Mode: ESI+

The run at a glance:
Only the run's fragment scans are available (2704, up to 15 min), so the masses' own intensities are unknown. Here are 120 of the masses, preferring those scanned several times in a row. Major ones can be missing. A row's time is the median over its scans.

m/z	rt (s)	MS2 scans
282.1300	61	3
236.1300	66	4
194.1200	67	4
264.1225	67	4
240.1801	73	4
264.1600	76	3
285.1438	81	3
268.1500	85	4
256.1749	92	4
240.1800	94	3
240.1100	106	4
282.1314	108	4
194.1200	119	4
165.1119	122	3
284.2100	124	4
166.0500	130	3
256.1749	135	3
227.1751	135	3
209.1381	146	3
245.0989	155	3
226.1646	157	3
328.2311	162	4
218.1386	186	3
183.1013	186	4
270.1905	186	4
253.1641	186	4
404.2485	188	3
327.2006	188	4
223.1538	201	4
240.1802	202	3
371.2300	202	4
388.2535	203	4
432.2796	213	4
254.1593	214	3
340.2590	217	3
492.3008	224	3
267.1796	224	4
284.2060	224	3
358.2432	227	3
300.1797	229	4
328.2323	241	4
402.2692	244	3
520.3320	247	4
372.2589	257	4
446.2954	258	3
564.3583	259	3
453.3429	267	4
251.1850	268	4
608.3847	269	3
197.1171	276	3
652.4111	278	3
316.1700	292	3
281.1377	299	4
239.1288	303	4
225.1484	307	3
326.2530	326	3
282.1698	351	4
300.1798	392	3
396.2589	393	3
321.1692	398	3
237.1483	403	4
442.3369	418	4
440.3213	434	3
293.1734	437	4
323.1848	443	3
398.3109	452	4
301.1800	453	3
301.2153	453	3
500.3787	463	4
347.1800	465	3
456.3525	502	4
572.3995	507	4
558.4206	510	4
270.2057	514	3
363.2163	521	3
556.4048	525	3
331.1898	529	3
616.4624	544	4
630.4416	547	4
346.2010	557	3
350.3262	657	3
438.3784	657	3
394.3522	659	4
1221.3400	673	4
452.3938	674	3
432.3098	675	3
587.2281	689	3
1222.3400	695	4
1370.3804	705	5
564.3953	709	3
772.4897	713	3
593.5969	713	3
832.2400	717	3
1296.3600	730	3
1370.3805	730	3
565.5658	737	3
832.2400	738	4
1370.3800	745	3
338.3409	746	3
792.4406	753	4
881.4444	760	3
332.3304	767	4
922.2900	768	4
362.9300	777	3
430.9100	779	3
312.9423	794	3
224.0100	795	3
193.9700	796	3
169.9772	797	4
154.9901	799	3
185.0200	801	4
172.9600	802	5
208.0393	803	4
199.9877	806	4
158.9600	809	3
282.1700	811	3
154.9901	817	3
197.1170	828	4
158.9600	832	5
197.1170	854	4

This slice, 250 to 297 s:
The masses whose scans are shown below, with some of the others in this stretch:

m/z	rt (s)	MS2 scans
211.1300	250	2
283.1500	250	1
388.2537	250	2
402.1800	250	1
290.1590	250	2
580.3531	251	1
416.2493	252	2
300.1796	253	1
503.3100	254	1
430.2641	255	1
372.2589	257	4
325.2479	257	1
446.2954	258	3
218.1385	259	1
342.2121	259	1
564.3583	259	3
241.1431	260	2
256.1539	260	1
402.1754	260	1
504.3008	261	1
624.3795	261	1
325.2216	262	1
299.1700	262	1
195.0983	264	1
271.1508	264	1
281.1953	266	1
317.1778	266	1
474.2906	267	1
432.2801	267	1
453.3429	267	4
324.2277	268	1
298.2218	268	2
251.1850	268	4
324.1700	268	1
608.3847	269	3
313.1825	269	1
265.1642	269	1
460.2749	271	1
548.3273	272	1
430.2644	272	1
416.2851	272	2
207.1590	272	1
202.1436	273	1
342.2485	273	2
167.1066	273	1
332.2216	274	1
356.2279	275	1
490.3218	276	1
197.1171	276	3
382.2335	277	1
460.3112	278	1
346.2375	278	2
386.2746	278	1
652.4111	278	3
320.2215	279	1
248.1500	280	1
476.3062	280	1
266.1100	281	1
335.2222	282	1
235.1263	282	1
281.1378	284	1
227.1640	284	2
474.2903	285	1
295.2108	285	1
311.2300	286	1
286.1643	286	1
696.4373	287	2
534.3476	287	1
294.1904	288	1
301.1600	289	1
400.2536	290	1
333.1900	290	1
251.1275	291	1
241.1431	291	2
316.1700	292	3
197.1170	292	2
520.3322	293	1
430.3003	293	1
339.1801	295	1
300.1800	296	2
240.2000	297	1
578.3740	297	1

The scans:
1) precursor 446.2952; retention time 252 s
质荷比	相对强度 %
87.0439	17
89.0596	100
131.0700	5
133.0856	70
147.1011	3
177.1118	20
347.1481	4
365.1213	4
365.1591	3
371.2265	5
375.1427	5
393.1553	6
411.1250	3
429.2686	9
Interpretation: C19H44NO10+; most likely C19H40O10 as [M+NH4]+. No structure assigned. Class: Organooxygen compounds.
Peak formulas, by exact mass:
429.2686 = C19H41O10+ (loss of NH3)
371.2265 = C16H35O9+ (loss of C3H9NO)
177.1118 = C8H17O4+
131.0700 = C6H11O3+
89.0596 = C4H9O2+
87.0439 = C4H7O2+
Chance of each structure for C19H40O10 [M+NH4]+:
nonaethylene glycol monomethyl ether, COCCOCCOCCOCCOCCOCCOCCOCCOCCO, p=0.46
none of these, p=0.54

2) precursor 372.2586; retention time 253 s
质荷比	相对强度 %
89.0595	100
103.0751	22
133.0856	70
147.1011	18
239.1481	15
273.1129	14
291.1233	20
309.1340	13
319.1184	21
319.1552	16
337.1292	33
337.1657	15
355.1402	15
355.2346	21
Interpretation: C16H38NO8+; most likely C16H34O8 as [M+NH4]+. No structure assigned. Class: Organooxygen compounds.
Peak formulas, by exact mass:
239.1481 = C10H23O6+
147.1011 = C7H15O3+
103.0751 = C5H11O2+
89.0595 = C4H9O2+

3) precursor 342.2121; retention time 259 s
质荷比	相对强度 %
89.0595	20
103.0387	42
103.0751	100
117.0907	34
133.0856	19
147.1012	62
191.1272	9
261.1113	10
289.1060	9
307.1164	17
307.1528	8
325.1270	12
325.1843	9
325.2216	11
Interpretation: C14H32NO8+; most likely C14H28O8 as [M+NH4]+. No structure assigned.
Peak formulas, by exact mass:
325.1843 = C14H29O8+ (loss of NH3)
191.1272 = C9H19O4+
147.1012 = C7H15O3+
117.0907 = C6H13O2+
103.0751 = C5H11O2+
103.0387 = C4H7O3+
89.0595 = C4H9O2+

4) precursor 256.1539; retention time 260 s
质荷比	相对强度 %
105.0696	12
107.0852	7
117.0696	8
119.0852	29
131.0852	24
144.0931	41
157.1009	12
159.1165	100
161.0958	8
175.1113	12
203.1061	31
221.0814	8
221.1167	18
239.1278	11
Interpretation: Ion formula C13H22NO4+; adduct and structure open.
Peak formulas, by exact mass:
239.1278 = C13H19O4+ (loss of NH3)
221.1167 = C13H17O3+ (loss of H2O + NH3)
203.1061 = C13H15O2+ (loss of 2 H2O + NH3)
175.1113 = C12H15O+
161.0958 = C11H13O+
157.1009 = C12H13+
144.0931 = C11H12+•
131.0852 = C10H11+
119.0852 = C9H11+
117.0696 = C9H9+
107.0852 = C8H11+
105.0696 = C8H9+

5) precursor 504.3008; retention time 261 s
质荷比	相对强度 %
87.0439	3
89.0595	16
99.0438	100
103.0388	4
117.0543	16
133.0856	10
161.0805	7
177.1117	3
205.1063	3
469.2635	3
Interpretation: C21H46NO12+; most likely C21H42O12 as [M+NH4]+. No structure assigned. Class: Carboxylic acids and derivatives.
Peak formulas, by exact mass:
161.0805 = C7H13O4+
117.0543 = C5H9O3+
103.0388 = C4H7O3+
99.0438 = C5H7O2+
89.0595 = C4H9O2+
Chance of each structure for C21H42O12 [M+NH4]+:
O=C(O)CCOCCOCCOCCOCCOCCOCCOCCOCCOCCO, p=0.26
O=C(CCOCCOCCOCCOCCOCCOCCOCCOCCO)OCCO (in silico), p=0.07
none of these, p=0.67

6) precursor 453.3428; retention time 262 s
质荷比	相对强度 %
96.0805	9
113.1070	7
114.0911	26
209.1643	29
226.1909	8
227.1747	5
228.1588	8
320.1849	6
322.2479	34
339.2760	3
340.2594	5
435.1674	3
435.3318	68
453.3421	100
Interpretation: Ion formula C24H45N4O4+; adduct and structure open. Class: Lactams.
Peak formulas, by exact mass:
453.3421 = C24H45N4O4+ (precursor)
435.3318 = C24H43N4O3+ (loss of H2O)
340.2594 = C18H34N3O3+
322.2479 = C18H32N3O2+
228.1588 = C12H22NO3+
227.1747 = C12H23N2O2+
226.1909 = C12H24N3O+
209.1643 = C12H21N2O+
114.0911 = C6H12NO+
113.1070 = C6H13N2+
96.0805 = C6H10N+

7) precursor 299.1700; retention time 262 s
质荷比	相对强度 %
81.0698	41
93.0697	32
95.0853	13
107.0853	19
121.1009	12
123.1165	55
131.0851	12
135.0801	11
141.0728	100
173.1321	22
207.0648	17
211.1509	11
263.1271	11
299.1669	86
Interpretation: Low-mass fragments fit 95.0853 C7H11+, 93.0697 C7H9+, 81.0698 C6H9+. No confident formula. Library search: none.

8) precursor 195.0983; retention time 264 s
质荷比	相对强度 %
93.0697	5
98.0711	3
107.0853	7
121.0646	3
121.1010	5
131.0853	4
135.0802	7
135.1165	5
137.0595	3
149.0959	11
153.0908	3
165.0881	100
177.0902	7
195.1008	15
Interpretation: C11H15O3+; most likely C11H14O3 as [M+H]+. No structure assigned.

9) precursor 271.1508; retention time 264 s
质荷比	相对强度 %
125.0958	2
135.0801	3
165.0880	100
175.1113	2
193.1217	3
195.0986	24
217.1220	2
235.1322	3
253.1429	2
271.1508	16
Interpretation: C12H24NaO5+; most likely C12H24O5 as [M+Na]+. No structure assigned. Another ion of the same compound would help confirm this.
Peak formulas, by exact mass:
271.1508 = C12H24NaO5+ (precursor)
195.0986 = C9H16NaO3+ (loss of C3H8O2)
165.0880 = C8H14NaO2+

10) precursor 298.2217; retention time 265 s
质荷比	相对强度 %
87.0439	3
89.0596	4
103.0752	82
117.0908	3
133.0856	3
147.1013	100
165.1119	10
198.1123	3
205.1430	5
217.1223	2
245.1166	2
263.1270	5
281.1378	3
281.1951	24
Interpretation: C13H32NO6+; most likely C13H28O6 as [M+NH4]+. No structure assigned. Class: Organooxygen compounds.
Peak formulas, by exact mass:
281.1951 = C13H29O6+ (loss of NH3)
205.1430 = C10H21O4+
165.1119 = C7H17O4+
147.1013 = C7H15O3+
103.0752 = C5H11O2+
89.0596 = C4H9O2+

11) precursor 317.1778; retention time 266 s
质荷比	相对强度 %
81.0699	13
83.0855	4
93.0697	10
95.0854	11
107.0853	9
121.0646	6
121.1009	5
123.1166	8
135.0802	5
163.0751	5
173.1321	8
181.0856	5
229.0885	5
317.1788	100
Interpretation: Low-mass fragments fit 173.1321 C13H17+, 123.1166 C9H15+, 107.0853 C8H11+, 95.0854 C7H11+, 93.0697 C7H9+, 83.0855 C6H11+, 81.0699 C6H9+. Tentative formulas, best first: C16H29O4S+, score 0.49. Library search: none.

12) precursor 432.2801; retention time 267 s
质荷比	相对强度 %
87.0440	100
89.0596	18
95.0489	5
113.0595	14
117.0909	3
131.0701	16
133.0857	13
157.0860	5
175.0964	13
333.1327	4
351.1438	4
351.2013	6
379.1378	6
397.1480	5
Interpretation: [M+NH4]+ of C18H38O10, probably Nonaethylene glycol, OCCOCCOCCOCCOCCOCCOCCOCCOCCO. Class: Organooxygen compounds.
Peak formulas, by exact mass:
351.2013 = C16H31O8+
175.0964 = C8H15O4+
157.0860 = C8H13O3+
131.0701 = C6H11O3+
113.0595 = C6H9O2+
95.0489 = C6H7O+
89.0596 = C4H9O2+
87.0440 = C4H7O2+
Chance of each structure for C18H38O10 [M+NH4]+:
Nonaethylene glycol, OCCOCCOCCOCCOCCOCCOCCOCCOCCO, p=0.77
none of these, p=0.23

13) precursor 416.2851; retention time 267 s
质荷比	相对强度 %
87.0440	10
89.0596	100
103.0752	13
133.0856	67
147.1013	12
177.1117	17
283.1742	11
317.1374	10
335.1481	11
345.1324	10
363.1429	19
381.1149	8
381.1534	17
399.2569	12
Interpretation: Tentative composition C18H42NO9+.
Peak formulas, by exact mass:
399.2569 = C18H39O9+ (loss of NH3)
283.1742 = C12H27O7+
177.1117 = C8H17O4+
147.1013 = C7H15O3+
103.0752 = C5H11O2+
89.0596 = C4H9O2+
87.0440 = C4H7O2+
Chance of each structure for C18H38O9 [M+NH4]+:
OCCOCCOCCOCCCOCCCOCCOCCOCCO, p=0.04
OCCOCCOCCOCCCCOCCOCCOCCOCCO, p=0.03
3,6,9,12,15,18,21,24-octaoxahexacosan-1-ol, CCOCCOCCOCCOCCOCCOCCOCCOCCO, p=0.03
none of these, p=0.90

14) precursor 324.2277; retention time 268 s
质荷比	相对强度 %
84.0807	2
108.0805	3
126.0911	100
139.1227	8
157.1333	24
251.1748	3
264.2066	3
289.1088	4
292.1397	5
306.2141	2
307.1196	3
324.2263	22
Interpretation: C17H30N3O3+; most likely C17H29N3O3 as [M+H]+. No structure assigned.
Peak formulas, by exact mass:
324.2263 = C17H30N3O3+ (precursor)
157.1333 = C8H17N2O+
139.1227 = C8H15N2+
126.0911 = C7H12NO+

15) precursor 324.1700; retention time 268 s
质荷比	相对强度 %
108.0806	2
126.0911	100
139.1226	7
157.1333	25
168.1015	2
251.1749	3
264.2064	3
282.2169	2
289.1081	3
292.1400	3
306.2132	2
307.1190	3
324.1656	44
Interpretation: Tentative formulas, best first: C19H22N3O2+, score 0.70. If right, neutral C19H21N3O2, [M+H]+. Under C19H22N3O2+: assigned ions: 139.1226 C8H15N2+, 126.0911 C7H12NO+. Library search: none.

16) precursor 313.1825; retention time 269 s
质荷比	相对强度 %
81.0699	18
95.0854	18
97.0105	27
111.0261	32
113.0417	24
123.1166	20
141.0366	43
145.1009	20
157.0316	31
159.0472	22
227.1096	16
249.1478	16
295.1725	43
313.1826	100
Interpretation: Tentative composition C17H29O3S+.
Peak formulas, by exact mass:
313.1826 = C17H29O3S+ (precursor)
295.1725 = C17H27O2S+ (loss of H2O)
249.1478 = C15H21O3+
227.1096 = C12H19O2S+ (loss of C5H10O)
159.0472 = C7H11O2S+
157.0316 = C7H9O2S+
141.0366 = C7H9OS+
123.1166 = C9H15+
113.0417 = C6H9S+
111.0261 = C6H7S+
97.0105 = C5H5S+
95.0854 = C7H11+
81.0699 = C6H9+

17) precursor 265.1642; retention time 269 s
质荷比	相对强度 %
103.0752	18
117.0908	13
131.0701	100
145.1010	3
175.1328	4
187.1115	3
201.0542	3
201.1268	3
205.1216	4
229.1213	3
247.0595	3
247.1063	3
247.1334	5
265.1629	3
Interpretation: C12H25O6+; most likely C12H24O6 as [M+H]+. No structure assigned.
Peak formulas, by exact mass:
265.1629 = C12H25O6+ (precursor)
175.1328 = C9H19O3+ (loss of C3H6O3)
131.0701 = C6H11O3+
117.0908 = C6H13O2+
103.0752 = C5H11O2+
Chance of each structure for C12H24O6 [M+H]+:
CC(O)COC(C)COC(C)COC(C)C(=O)O (in silico), p=0.15
2-[2-(2-hydroxypropoxy)propoxy]propyl 2-hydroxypropanoate, CC(O)COC(C)COC(C)COC(=O)C(C)O, p=0.05
18-Crown-6, C1COCCOCCOCCOCCOCCO1, p=0.03
none of these, p=0.77

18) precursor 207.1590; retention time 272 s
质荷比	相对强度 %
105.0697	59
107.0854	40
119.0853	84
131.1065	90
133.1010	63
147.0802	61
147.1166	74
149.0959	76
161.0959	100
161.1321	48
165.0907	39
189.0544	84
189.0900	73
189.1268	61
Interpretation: C10H23O4+; most likely C10H22O4 as [M+H]+. No structure assigned.

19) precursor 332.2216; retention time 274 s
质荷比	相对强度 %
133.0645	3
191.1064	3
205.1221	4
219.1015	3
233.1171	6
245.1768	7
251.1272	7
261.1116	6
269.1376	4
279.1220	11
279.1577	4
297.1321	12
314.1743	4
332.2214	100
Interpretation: Tentative composition C20H30NO3+.
Peak formulas, by exact mass:
332.2214 = C20H30NO3+ (precursor)
245.1768 = C16H23NO+•
233.1171 = C14H17O3+ (loss of C6H13N)
219.1015 = C13H15O3+
205.1221 = C13H17O2+
191.1064 = C12H15O2+
133.0645 = C9H9O+

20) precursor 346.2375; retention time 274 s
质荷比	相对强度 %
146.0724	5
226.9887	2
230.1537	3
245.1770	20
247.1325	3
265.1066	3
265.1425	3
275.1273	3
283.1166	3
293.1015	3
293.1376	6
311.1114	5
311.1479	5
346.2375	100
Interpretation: No confident formula. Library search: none.

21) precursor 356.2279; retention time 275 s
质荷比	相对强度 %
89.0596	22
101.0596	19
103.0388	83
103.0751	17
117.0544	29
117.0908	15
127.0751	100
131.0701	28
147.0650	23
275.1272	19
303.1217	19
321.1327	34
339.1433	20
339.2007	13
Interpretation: C15H34NO8+; most likely C15H30O8 as [M+NH4]+. No structure assigned.
Peak formulas, by exact mass:
339.2007 = C15H31O8+ (loss of NH3)
147.0650 = C6H11O4+
131.0701 = C6H11O3+
127.0751 = C7H11O2+
117.0908 = C6H13O2+
117.0544 = C5H9O3+
103.0751 = C5H11O2+
103.0388 = C4H7O3+
101.0596 = C5H9O2+
89.0596 = C4H9O2+

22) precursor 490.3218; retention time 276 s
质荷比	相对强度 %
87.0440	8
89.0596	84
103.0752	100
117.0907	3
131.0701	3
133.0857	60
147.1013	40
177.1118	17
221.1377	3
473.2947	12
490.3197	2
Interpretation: [M+NH4]+ of C21H44O11, probably COCCOCCOCCOCCOCCOCCOCCOCCOCCOCCO. Class: Organooxygen compounds.
Peak formulas, by exact mass:
490.3197 = C21H48NO11+ (precursor)
473.2947 = C21H45O11+ (loss of NH3)
177.1118 = C8H17O4+
147.1013 = C7H15O3+
103.0752 = C5H11O2+
89.0596 = C4H9O2+
87.0440 = C4H7O2+
Chance of each structure for C21H44O11 [M+NH4]+:
COCCOCCOCCOCCOCCOCCOCCOCCOCCOCCO, p=0.75
none of these, p=0.25

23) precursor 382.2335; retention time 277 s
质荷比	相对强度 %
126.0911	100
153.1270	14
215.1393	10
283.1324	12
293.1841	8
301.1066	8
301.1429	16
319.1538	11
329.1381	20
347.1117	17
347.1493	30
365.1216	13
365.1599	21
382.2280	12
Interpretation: Low-mass fragments fit 153.1270 C10H17O+, 126.0911 C7H12NO+. Tentative formulas, best first: C19H32N3O5+, score 0.26; C17H37NO6P+, score 0.12. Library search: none.

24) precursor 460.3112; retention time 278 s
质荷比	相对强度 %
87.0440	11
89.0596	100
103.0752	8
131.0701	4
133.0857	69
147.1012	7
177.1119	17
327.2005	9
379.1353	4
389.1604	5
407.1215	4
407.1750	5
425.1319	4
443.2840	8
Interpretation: C20H46NO10+; most likely C20H42O10 as [M+NH4]+. No structure assigned. Class: Organooxygen compounds. A better scan would help confirm this.
Peak formulas, by exact mass:
443.2840 = C20H43O10+ (loss of NH3)
327.2005 = C14H31O8+
177.1119 = C8H17O4+
147.1012 = C7H15O3+
103.0752 = C5H11O2+
89.0596 = C4H9O2+
87.0440 = C4H7O2+

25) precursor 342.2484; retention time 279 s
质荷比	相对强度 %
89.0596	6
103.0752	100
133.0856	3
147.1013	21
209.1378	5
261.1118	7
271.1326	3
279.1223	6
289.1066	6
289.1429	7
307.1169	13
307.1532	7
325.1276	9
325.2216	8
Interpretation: Tentatively CCOCCOCCOCCOCCOCCOCCOC or a related isomer (C15H32O7, [M+NH4]+). Class: Organooxygen compounds.
Peak formulas, by exact mass:
325.2216 = C15H33O7+ (loss of NH3)
209.1378 = C9H21O5+
147.1013 = C7H15O3+
103.0752 = C5H11O2+
89.0596 = C4H9O2+
Chance of each structure for C15H32O7 [M+NH4]+:
CCOCCOCCOCCOCCOCCOCCOC, p=0.41
none of these, p=0.59

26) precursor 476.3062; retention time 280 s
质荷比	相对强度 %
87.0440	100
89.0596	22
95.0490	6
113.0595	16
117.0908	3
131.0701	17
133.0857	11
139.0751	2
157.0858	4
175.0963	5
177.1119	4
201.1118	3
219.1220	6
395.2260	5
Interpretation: [M+NH4]+ of C20H42O11, probably decaethylene glycol, OCCOCCOCCOCCOCCOCCOCCOCCOCCOCCO. Class: Organooxygen compounds.
Peak formulas, by exact mass:
395.2260 = C18H35O9+
219.1220 = C10H19O5+
177.1119 = C8H17O4+
175.0963 = C8H15O4+
131.0701 = C6H11O3+
113.0595 = C6H9O2+
95.0490 = C6H7O+
89.0596 = C4H9O2+
87.0440 = C4H7O2+
Chance of each structure for C20H42O11 [M+NH4]+:
decaethylene glycol, OCCOCCOCCOCCOCCOCCOCCOCCOCCOCCO, p=0.73
COC(COCCOCCOCCOCCOCCOCCOCCOCCO)OC, p=0.03
none of these, p=0.24

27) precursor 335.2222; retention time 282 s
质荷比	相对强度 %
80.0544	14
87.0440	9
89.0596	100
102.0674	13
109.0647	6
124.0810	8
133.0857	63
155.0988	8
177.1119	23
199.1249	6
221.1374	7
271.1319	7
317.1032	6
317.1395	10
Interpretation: C20H31O4+; most likely C20H30O4 as [M+H]+. No structure assigned.
Peak formulas, by exact mass:
109.0647 = C7H9O+
87.0440 = C4H7O2+

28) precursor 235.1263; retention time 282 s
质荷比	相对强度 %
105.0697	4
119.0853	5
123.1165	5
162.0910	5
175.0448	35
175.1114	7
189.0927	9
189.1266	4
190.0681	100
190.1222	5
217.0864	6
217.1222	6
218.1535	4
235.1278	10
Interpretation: C13H19N2S+; most likely C13H18N2S as [M+H]+. No structure assigned. Class: Indoles and derivatives.
Peak formulas, by exact mass:
235.1278 = C13H19N2S+ (precursor)
190.0681 = C11H12NS+ (loss of C2H7N)
175.0448 = C10H9NS+•
123.1165 = C9H15+
119.0853 = C9H11+

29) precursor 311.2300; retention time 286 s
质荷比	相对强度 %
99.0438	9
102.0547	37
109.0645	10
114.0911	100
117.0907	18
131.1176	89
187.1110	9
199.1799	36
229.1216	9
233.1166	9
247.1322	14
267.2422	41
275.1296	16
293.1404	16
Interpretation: Low-mass fragments fit 131.1176 C6H15N2O+, 117.0907 C6H13O2+, 114.0911 C6H12NO+, 109.0645 C7H9O+, 102.0547 C4H8NO2+, 99.0438 C5H7O2+. No confident formula. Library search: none.

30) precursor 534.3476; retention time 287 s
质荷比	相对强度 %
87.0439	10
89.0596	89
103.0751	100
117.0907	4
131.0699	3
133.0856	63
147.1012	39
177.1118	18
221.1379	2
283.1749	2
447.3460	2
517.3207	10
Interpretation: [M+NH4]+ of C23H48O12, probably COCCOCCOCCOCCOCCOCCOCCOCCOCCOCCOCCO. Class: Organooxygen compounds.
Peak formulas, by exact mass:
517.3207 = C23H49O12+ (loss of NH3)
177.1118 = C8H17O4+
147.1012 = C7H15O3+
117.0907 = C6H13O2+
103.0751 = C5H11O2+
89.0596 = C4H9O2+
87.0439 = C4H7O2+
Chance of each structure for C23H48O12 [M+NH4]+:
COCCOCCOCCOCCOCCOCCOCCOCCOCCOCCOCCO, p=0.77
none of these, p=0.23

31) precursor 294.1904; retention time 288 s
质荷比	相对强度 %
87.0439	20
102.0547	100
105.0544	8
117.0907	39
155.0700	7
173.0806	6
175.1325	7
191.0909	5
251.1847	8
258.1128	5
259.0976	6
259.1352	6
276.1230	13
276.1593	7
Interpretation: Low-mass fragments fit 117.0907 C6H13O2+, 105.0544 C4H9O3+, 102.0547 C4H8NO2+, 87.0439 C4H7O2+. Tentative formulas, best first: C13H28NO6+, score 0.46. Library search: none.

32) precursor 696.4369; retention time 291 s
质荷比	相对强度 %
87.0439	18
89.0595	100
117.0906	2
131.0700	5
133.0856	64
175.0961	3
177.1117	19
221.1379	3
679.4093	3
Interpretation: [M+NH4]+ of C30H62O16, probably HO-PEG15-OH, OCCOCCOCCOCCOCCOCCOCCOCCOCCOCCOCCOCCOCCOCCOCCO. Class: Organooxygen compounds.
Peak formulas, by exact mass:
177.1117 = C8H17O4+
131.0700 = C6H11O3+
89.0595 = C4H9O2+
87.0439 = C4H7O2+
Chance of each structure for C30H62O16 [M+NH4]+:
HO-PEG15-OH, OCCOCCOCCOCCOCCOCCOCCOCCOCCOCCOCCOCCOCCOCCOCCO, p=0.89
none of these, p=0.11

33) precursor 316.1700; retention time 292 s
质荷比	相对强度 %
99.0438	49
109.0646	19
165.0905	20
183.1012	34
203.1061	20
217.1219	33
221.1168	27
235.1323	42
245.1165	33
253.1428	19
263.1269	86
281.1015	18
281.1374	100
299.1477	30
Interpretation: Low-mass fragments fit 109.0646 C7H9O+, 99.0438 C5H7O2+. No confident formula. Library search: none.

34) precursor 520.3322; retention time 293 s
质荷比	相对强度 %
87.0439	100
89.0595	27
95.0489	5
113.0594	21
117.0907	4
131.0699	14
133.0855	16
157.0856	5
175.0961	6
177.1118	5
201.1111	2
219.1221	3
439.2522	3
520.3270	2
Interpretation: [M+NH4]+ of C22H46O12, probably undecaethylene glycol, OCCOCCOCCOCCOCCOCCOCCOCCOCCOCCOCCO. Class: Organooxygen compounds.
Peak formulas, by exact mass:
520.3270 = C22H50NO12+ (precursor)
177.1118 = C8H17O4+
175.0961 = C8H15O4+
157.0856 = C8H13O3+
131.0699 = C6H11O3+
113.0594 = C6H9O2+
95.0489 = C6H7O+
89.0595 = C4H9O2+
87.0439 = C4H7O2+
Chance of each structure for C22H46O12 [M+NH4]+:
undecaethylene glycol, OCCOCCOCCOCCOCCOCCOCCOCCOCCOCCOCCO, p=0.71
none of these, p=0.29

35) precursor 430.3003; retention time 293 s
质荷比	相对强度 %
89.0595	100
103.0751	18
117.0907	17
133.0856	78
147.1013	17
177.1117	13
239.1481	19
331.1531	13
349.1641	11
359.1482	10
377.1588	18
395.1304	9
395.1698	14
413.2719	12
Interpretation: C19H44NO9+; most likely C19H40O9 as [M+NH4]+. No structure assigned. Class: Organooxygen compounds.
Peak formulas, by exact mass:
239.1481 = C10H23O6+
177.1117 = C8H17O4+
147.1013 = C7H15O3+
117.0907 = C6H13O2+
103.0751 = C5H11O2+
89.0595 = C4H9O2+

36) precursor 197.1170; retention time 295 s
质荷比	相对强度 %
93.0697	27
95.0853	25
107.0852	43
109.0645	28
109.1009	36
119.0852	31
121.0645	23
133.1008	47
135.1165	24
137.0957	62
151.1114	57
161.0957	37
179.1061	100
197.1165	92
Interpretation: Ion formula C11H17O3+; adduct and structure open.
Peak formulas, by exact mass:
197.1165 = C11H17O3+ (precursor)
179.1061 = C11H15O2+ (loss of H2O)
161.0957 = C11H13O+ (loss of 2 H2O)
151.1114 = C10H15O+ (loss of CH2O2)
137.0957 = C9H13O+ (loss of C2H4O2)
135.1165 = C10H15+ (loss of CH2O3)
121.0645 = C8H9O+ (loss of C3H8O2)
119.0852 = C9H11+ (loss of C2H6O3)
109.1009 = C8H13+ (loss of C3H4O3)
109.0645 = C7H9O+ (loss of C4H8O2)
107.0852 = C8H11+ (loss of C3H6O3)
95.0853 = C7H11+
93.0697 = C7H9+

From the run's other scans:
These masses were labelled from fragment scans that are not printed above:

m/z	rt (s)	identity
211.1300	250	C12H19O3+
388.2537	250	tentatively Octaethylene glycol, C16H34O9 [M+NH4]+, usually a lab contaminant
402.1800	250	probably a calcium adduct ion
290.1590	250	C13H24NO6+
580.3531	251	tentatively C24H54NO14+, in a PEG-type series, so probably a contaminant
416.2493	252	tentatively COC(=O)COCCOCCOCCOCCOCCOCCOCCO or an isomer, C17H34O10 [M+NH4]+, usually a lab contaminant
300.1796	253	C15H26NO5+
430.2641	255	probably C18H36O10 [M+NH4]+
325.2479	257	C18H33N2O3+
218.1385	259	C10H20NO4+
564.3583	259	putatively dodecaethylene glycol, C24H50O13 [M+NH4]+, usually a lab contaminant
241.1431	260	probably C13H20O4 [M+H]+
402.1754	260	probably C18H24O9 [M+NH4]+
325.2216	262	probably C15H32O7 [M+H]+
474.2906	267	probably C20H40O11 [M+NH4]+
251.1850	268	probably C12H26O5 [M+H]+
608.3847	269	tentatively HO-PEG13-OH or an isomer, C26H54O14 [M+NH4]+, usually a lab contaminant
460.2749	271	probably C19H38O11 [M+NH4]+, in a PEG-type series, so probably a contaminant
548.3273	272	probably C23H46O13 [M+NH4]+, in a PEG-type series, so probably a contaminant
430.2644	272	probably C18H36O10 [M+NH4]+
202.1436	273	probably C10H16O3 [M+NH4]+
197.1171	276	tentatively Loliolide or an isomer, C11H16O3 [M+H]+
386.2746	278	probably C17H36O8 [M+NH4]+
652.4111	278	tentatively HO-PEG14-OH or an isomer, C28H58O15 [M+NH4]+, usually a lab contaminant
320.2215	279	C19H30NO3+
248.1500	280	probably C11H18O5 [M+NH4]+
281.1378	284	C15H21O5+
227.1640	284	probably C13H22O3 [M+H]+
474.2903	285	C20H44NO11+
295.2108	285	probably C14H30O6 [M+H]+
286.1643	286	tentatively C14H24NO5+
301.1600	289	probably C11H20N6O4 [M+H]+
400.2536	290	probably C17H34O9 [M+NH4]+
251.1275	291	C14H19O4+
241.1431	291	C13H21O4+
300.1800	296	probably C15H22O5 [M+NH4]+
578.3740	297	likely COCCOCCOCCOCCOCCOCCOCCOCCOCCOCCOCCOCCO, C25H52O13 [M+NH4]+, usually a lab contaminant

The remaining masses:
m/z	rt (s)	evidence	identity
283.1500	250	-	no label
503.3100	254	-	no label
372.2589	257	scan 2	probably C16H34O8 [M+NH4]+, in a PEG-type series, so probably a contaminant
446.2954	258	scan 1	probably C19H40O10 [M+NH4]+, in a PEG-type series, so probably a contaminant
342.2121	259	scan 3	probably C14H28O8 [M+NH4]+
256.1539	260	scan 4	C13H22NO4+
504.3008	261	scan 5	probably C21H42O12 [M+NH4]+, in a PEG-type series, so probably a contaminant
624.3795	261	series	probably an ethoxylated polymer, in a series 44.026 Da apart in neutral mass
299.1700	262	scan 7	no label
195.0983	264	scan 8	probably C11H14O3 [M+H]+
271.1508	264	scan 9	probably C12H24O5 [M+Na]+
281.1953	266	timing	probably [M+H]+ of the molecule that gives 298.2218 (C13H28O6)
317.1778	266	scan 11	no label
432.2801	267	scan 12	likely Nonaethylene glycol, C18H38O10 [M+NH4]+, usually a lab contaminant
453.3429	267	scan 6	C24H45N4O4+
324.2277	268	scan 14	probably C17H29N3O3 [M+H]+
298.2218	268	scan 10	probably C13H28O6 [M+NH4]+
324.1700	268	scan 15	no label
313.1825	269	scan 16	tentatively C17H29O3S+
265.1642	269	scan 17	probably C12H24O6 [M+H]+
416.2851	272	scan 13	tentatively C18H42NO9+, in a PEG-type series, so probably a contaminant
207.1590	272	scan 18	probably C10H22O4 [M+H]+
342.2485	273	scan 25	tentatively CCOCCOCCOCCOCCOCCOCCOC or an isomer, C15H32O7 [M+NH4]+, usually a lab contaminant
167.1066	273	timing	probably [M+H-H2O]+ of the molecule that gives 202.1436 (C10H16O3)
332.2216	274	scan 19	tentatively C20H30NO3+
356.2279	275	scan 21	probably C15H30O8 [M+NH4]+
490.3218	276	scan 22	likely COCCOCCOCCOCCOCCOCCOCCOCCOCCOCCO, C21H44O11 [M+NH4]+, usually a lab contaminant
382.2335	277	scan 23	no label
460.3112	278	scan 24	probably C20H42O10 [M+NH4]+, in a PEG-type series, so probably a contaminant
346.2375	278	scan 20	no label
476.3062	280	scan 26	likely decaethylene glycol, C20H42O11 [M+NH4]+, usually a lab contaminant
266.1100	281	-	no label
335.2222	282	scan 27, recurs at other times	probably C20H30O4 [M+H]+ (perhaps background, or a peak's tail)
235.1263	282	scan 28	probably C13H18N2S [M+H]+
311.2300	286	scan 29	no label
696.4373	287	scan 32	likely HO-PEG15-OH, C30H62O16 [M+NH4]+, usually a lab contaminant
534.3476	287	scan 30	likely COCCOCCOCCOCCOCCOCCOCCOCCOCCOCCOCCO, C23H48O12 [M+NH4]+, usually a lab contaminant
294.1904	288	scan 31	no label
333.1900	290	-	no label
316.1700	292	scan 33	no label
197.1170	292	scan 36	C11H17O3+
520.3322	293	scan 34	likely undecaethylene glycol, C22H46O12 [M+NH4]+, usually a lab contaminant
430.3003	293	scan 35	probably C19H40O9 [M+NH4]+
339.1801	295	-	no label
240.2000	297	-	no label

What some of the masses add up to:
- At 268 s, 2 masses probably come from one molecule, C13H28O6: 298.2218 [M+NH4]+ and 281.1953 [M+H]+.
- At 273 s, 2 masses probably come from one molecule, C10H16O3: 202.1436 [M+NH4]+ and 167.1066 [M+H-H2O]+.